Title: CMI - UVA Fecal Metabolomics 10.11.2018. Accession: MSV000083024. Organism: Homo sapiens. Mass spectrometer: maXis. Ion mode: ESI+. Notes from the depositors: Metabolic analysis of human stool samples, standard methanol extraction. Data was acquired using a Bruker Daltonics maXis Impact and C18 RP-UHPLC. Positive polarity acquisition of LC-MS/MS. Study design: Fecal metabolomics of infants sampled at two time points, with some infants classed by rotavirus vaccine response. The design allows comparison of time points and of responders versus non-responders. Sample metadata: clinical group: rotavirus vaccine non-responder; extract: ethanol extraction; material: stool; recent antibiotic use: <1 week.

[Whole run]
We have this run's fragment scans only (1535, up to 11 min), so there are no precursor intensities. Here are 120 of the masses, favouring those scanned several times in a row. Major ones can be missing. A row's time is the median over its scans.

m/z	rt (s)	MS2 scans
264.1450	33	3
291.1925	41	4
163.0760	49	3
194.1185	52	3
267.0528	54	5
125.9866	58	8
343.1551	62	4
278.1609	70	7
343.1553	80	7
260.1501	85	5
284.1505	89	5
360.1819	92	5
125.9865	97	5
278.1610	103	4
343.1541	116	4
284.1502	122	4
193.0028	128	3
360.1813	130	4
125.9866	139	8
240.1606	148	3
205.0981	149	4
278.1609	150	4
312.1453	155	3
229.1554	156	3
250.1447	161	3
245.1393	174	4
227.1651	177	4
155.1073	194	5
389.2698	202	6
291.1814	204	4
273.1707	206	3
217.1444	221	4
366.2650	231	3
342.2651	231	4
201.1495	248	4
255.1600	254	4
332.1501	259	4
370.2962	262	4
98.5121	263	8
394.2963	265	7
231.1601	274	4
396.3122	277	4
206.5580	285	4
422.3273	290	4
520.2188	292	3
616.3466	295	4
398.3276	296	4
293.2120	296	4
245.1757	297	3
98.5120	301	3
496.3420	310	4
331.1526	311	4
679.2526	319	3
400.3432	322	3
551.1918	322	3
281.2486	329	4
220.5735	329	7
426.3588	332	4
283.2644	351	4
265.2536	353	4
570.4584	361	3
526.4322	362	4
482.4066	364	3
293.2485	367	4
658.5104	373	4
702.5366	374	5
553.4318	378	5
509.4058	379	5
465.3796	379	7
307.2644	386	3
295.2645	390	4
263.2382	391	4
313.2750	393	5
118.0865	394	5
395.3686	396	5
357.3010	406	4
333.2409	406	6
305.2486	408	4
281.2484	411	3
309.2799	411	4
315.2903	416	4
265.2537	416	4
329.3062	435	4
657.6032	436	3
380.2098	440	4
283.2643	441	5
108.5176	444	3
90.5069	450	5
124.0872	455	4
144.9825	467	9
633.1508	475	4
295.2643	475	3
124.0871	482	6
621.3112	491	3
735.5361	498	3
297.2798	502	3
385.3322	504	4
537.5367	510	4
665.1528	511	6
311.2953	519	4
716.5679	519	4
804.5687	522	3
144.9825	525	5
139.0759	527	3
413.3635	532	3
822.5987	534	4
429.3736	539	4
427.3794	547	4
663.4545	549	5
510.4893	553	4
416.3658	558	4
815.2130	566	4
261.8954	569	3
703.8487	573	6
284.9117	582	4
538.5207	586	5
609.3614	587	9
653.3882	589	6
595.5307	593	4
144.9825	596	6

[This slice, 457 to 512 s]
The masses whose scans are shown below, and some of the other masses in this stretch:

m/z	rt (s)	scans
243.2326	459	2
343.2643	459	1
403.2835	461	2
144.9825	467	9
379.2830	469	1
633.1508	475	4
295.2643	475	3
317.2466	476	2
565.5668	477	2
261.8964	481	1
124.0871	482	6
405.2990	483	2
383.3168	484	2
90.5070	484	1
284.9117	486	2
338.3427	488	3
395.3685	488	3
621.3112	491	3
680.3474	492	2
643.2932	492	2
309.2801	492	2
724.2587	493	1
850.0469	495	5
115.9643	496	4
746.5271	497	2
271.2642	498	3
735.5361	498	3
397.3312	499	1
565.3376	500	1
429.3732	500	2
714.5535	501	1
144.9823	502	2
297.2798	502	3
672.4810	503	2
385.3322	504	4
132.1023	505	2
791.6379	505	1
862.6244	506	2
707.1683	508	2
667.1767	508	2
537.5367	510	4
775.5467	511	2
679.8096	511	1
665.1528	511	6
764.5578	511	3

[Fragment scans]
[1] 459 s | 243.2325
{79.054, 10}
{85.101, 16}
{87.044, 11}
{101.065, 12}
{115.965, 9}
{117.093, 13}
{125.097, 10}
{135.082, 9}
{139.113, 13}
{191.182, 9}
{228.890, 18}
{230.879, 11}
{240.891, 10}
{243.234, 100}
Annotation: Likely formula C15H30O2 ([M+H]+, ion C15H31O2+).

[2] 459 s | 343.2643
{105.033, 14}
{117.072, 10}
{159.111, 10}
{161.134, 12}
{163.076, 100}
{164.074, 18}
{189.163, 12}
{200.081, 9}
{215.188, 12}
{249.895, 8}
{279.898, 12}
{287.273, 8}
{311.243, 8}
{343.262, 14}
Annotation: Best ion formula, uncertain: C23H35O2+. Estimated probability 0.79.
Peak assignments: 105.033 C7H5O+; 163.076 C10H11O2+; 287.273 C21H35+ loss of C2O2; 343.262 C23H35O2+ precursor

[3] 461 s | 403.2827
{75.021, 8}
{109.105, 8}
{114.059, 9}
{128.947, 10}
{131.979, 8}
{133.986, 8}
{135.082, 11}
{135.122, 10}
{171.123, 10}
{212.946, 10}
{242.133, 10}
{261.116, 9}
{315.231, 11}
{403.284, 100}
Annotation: No confident match or formula.

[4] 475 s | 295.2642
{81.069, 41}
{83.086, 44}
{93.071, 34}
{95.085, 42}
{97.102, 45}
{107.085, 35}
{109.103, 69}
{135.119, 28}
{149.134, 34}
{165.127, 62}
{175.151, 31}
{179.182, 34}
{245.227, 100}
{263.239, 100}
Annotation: Ion formula C19H35O2+; adduct and structure open.

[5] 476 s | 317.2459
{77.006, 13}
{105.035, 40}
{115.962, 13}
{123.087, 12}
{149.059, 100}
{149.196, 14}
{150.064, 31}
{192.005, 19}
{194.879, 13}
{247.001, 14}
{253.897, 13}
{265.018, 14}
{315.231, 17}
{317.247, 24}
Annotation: Ion formula C19H34NaO2+; adduct and structure open. Another ion of the same compound would help confirm this.

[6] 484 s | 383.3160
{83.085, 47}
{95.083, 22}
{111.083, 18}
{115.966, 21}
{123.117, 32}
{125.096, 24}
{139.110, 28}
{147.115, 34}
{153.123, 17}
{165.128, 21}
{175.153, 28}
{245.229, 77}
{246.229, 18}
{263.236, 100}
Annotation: Best ion formula, uncertain: C23H43O4+. This scan alone may not settle the call. Much of the strong signal is not assigned to this ion.

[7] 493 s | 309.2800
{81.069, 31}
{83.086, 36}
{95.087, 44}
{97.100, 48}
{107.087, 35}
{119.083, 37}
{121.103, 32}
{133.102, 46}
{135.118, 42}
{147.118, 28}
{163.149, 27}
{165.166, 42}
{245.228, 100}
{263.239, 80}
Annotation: Ion formula C20H37O2+; adduct and structure open.

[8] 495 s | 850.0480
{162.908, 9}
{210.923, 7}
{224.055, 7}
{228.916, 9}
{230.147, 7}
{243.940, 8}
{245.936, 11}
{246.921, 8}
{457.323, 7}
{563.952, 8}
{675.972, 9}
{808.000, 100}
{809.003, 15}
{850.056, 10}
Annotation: Neutral losses: C3H6 to 808.000.

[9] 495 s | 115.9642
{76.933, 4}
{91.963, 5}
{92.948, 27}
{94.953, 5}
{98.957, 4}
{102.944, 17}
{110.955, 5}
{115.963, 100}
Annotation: Likely inorganic or metal-containing ion. Estimated probability 0.80.

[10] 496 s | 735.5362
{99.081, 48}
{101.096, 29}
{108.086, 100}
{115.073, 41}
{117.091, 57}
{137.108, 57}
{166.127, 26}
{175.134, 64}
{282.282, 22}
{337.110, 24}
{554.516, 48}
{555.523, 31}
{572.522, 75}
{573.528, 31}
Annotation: Low-mass fragments fit 137.108 C8H13N2+, 101.096 C6H13O+, 99.081 C6H11O+.

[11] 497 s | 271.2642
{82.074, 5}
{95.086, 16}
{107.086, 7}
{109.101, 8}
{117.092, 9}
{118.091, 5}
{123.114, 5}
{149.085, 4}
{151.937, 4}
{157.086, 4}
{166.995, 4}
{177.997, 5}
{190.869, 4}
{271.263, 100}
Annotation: Ion formula C17H35O2+; adduct and structure open.

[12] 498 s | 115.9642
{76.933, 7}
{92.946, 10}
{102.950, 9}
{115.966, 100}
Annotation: Likely inorganic or metal-containing ion. This scan alone may not settle the call. Estimated probability 0.78.

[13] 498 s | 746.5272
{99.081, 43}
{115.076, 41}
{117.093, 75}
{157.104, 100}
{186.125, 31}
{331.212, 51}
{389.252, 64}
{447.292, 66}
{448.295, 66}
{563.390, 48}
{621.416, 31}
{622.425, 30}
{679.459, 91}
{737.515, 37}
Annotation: Low-mass fragments fit 115.076 C6H11O2+.

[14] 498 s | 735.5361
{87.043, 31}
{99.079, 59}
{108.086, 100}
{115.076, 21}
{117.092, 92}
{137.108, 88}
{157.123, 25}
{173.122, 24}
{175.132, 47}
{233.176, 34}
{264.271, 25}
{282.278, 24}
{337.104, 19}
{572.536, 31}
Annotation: Low-mass fragments fit 157.123 C9H17O2+, 137.108 C8H13N2+, 117.092 C6H13O2+, 115.076 C6H11O2+.

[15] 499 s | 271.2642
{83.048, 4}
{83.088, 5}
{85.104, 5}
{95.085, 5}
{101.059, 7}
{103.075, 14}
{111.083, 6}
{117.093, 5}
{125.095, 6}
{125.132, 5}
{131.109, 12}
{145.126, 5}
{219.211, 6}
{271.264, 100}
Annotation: Ion formula C17H35O2+; adduct and structure open.

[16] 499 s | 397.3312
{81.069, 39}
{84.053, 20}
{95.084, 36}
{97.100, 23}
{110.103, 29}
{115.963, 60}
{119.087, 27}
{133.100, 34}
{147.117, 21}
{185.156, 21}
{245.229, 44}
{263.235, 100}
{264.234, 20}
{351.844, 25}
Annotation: Low-mass fragments fit 147.117 C11H15+.

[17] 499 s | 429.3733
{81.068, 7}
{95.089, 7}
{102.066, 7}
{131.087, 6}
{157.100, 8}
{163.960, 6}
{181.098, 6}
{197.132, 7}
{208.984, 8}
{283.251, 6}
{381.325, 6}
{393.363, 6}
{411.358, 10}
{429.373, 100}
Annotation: Best ion formula, uncertain: C29H49O2+. This scan alone may not settle the call.

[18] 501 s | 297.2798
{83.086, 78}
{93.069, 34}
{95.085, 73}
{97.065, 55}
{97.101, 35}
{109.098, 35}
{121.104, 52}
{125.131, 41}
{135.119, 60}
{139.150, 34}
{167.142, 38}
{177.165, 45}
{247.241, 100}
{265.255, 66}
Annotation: Ion formula C19H37O2+; adduct and structure open.

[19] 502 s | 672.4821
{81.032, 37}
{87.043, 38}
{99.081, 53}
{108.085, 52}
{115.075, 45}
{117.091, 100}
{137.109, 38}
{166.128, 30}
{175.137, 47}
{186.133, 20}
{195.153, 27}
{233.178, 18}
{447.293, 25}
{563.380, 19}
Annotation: Low-mass fragments fit 117.091 C6H13O2+, 115.075 C6H11O2+, 99.081 C6H11O+.

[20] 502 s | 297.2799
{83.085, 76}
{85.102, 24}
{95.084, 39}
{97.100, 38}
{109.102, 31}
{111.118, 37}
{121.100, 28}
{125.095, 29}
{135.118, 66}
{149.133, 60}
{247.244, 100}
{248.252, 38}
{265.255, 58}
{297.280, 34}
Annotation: Ion formula C19H37O2+; adduct and structure open. Estimated probability 1.00. Class: Fatty Acyls.
Peak assignments: 83.085 C6H11+; 85.102 C6H13+; 97.100 C7H13+; 109.102 C8H13+; 111.118 C8H15+; 135.118 C10H15+; 149.133 C11H17+; 297.280 C19H37O2+ precursor

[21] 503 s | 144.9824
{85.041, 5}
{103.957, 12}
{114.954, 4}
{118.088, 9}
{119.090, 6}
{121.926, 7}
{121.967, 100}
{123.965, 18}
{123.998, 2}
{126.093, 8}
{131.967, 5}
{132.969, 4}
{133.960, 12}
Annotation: Likely inorganic or metal-containing ion. Estimated probability 0.80.

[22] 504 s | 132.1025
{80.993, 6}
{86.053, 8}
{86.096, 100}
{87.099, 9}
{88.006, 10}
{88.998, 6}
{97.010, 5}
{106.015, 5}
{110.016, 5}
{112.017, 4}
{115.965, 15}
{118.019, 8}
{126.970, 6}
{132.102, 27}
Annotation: Tentatively Leucine, CC(C)CC(N)C(=O)O or a related isomer (C6H13NO2, [M+H]+). Estimated probability 0.64. Class: Carboxylic acids and derivatives. This scan alone may not settle the call.
Peak assignments: 86.096 C5H12N+ loss of CH2O2; 132.102 C6H14NO2+ precursor

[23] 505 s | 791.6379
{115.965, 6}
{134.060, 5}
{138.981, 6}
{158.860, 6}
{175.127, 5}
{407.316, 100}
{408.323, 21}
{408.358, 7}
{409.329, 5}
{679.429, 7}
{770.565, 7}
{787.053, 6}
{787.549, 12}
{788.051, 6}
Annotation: Likely formula C23H44O4 ([2M+Na]+, ion C46H88NaO8+). Estimated probability 0.85. Class: Fatty Acyls. Another ion of the same compound would help confirm this.
Peak assignments: 407.316 C25H43O4+

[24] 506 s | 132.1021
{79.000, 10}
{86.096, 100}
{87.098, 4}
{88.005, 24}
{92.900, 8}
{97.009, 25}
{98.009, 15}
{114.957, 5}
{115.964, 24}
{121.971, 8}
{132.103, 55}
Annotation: Tentatively Leucine, CC(C)CC(N)C(=O)O or a related isomer (C6H13NO2, [M+H]+). Estimated probability 0.51. Class: Carboxylic acids and derivatives.
Peak assignments: 86.096 C5H12N+ loss of CH2O2; 132.103 C6H14NO2+ precursor

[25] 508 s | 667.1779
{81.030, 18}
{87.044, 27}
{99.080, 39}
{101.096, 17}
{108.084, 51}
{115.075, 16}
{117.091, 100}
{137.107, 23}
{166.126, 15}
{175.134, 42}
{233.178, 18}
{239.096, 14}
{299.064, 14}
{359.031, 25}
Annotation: Likely siloxane background ion. This scan alone may not settle the call. Estimated probability 0.93.

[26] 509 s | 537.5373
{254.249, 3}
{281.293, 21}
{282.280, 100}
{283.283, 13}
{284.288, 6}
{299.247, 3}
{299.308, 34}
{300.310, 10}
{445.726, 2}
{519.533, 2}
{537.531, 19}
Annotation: Likely formula C34H68N2O2 ([M+H]+, ion C34H69N2O2+). This scan alone may not settle the call. Estimated probability 0.75.
Candidates for C34H68N2O2 [M+H]+, with the chance of each: 0.20 N-[2-(hexadecanoylamino)ethyl]hexadecanamide, CCCCCCCCCCCCCCCC(=O)NCCNC(=O)CCCCCCCCCCCCCCC; 0.06 2-hexyl-N-[2-(2-hexyldecanoylamino)ethyl]decanamide, CCCCCCCCC(CCCCCC)C(=O)NCCNC(=O)C(CCCCCC)CCCCCCCC; 0.74 not listed
Peak assignments: 282.280 C18H36NO+; 537.531 C34H69N2O2+ precursor

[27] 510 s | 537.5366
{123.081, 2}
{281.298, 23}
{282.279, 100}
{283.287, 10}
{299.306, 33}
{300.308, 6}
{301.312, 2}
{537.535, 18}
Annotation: Tentatively N-[2-(hexadecanoylamino)ethyl]hexadecanamide, CCCCCCCCCCCCCCCC(=O)NCCNC(=O)CCCCCCCCCCCCCCC or a related isomer (C34H68N2O2, [M+H]+). Estimated probability 0.67. Class: Fatty Acyls.
Peak assignments: 282.279 C18H36NO+; 299.306 C18H39N2O+; 537.535 C34H69N2O2+ precursor

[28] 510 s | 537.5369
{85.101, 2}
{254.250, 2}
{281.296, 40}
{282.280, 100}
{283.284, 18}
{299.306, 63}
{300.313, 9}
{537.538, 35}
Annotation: Tentatively N-[2-(hexadecanoylamino)ethyl]hexadecanamide, CCCCCCCCCCCCCCCC(=O)NCCNC(=O)CCCCCCCCCCCCCCC or a related isomer (C34H68N2O2, [M+H]+). Estimated probability 0.67. Class: Fatty Acyls.
Peak assignments: 281.296 C18H37N2+; 282.280 C18H36NO+; 299.306 C18H39N2O+; 537.538 C34H69N2O2+ precursor

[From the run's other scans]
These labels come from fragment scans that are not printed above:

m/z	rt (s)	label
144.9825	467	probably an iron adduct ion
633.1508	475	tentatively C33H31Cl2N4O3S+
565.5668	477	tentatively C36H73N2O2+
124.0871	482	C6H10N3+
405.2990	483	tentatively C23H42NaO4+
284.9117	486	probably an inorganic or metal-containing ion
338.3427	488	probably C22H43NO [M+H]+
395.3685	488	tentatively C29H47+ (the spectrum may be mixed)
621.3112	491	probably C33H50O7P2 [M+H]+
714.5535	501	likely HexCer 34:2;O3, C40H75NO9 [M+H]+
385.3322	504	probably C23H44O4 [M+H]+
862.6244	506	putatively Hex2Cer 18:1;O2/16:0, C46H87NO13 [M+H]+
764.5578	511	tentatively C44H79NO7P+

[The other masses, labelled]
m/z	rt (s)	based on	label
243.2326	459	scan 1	probably C15H30O2 [M+H]+
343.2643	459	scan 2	tentatively C23H35O2+
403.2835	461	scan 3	unknown
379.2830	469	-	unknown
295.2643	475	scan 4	probably C19H35O2+
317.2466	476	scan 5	probably C19H34NaO2+
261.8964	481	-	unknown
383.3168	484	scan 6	tentatively C23H43O4+ (the spectrum may be mixed)
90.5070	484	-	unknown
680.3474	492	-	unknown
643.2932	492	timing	probably [M+Na]+ of the molecule that gives 621.3112 (C33H50O7P2)
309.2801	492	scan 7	probably C20H37O2+
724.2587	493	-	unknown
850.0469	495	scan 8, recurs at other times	unknown (perhaps background, or a peak's tail)
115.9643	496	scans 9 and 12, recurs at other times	probably an inorganic or metal-containing ion (perhaps background, or a peak's tail)
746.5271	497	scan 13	unknown
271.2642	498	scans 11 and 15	probably C17H35O2+
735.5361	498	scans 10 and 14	unknown
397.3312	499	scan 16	unknown
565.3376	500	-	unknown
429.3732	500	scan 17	tentatively C29H49O2+
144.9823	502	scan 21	probably an inorganic or metal-containing ion
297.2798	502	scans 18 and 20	probably C19H37O2+
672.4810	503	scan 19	unknown
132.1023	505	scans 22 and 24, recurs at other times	tentatively Leucine or an isomer, C6H13NO2 [M+H]+ (perhaps background, or a peak's tail)
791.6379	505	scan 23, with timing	probably [2M+Na]+ of the molecule that gives 385.3322 (C23H44O4)
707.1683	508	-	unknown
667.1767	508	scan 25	probably a siloxane background ion
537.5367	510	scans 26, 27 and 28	tentatively N-[2-(hexadecanoylamino)ethyl]hexadecanamide or an isomer, C34H68N2O2 [M+H]+, usually a lab contaminant
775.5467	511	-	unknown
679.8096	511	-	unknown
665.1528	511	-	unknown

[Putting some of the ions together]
- At 491 s, 2 masses probably come from one molecule, C33H50O7P2: 621.3112 [M+H]+ and 643.2932 [M+Na]+.
- At 504 s, 2 masses probably come from one molecule, C23H44O4: 385.3322 [M+H]+ and 791.6379 [2M+Na]+.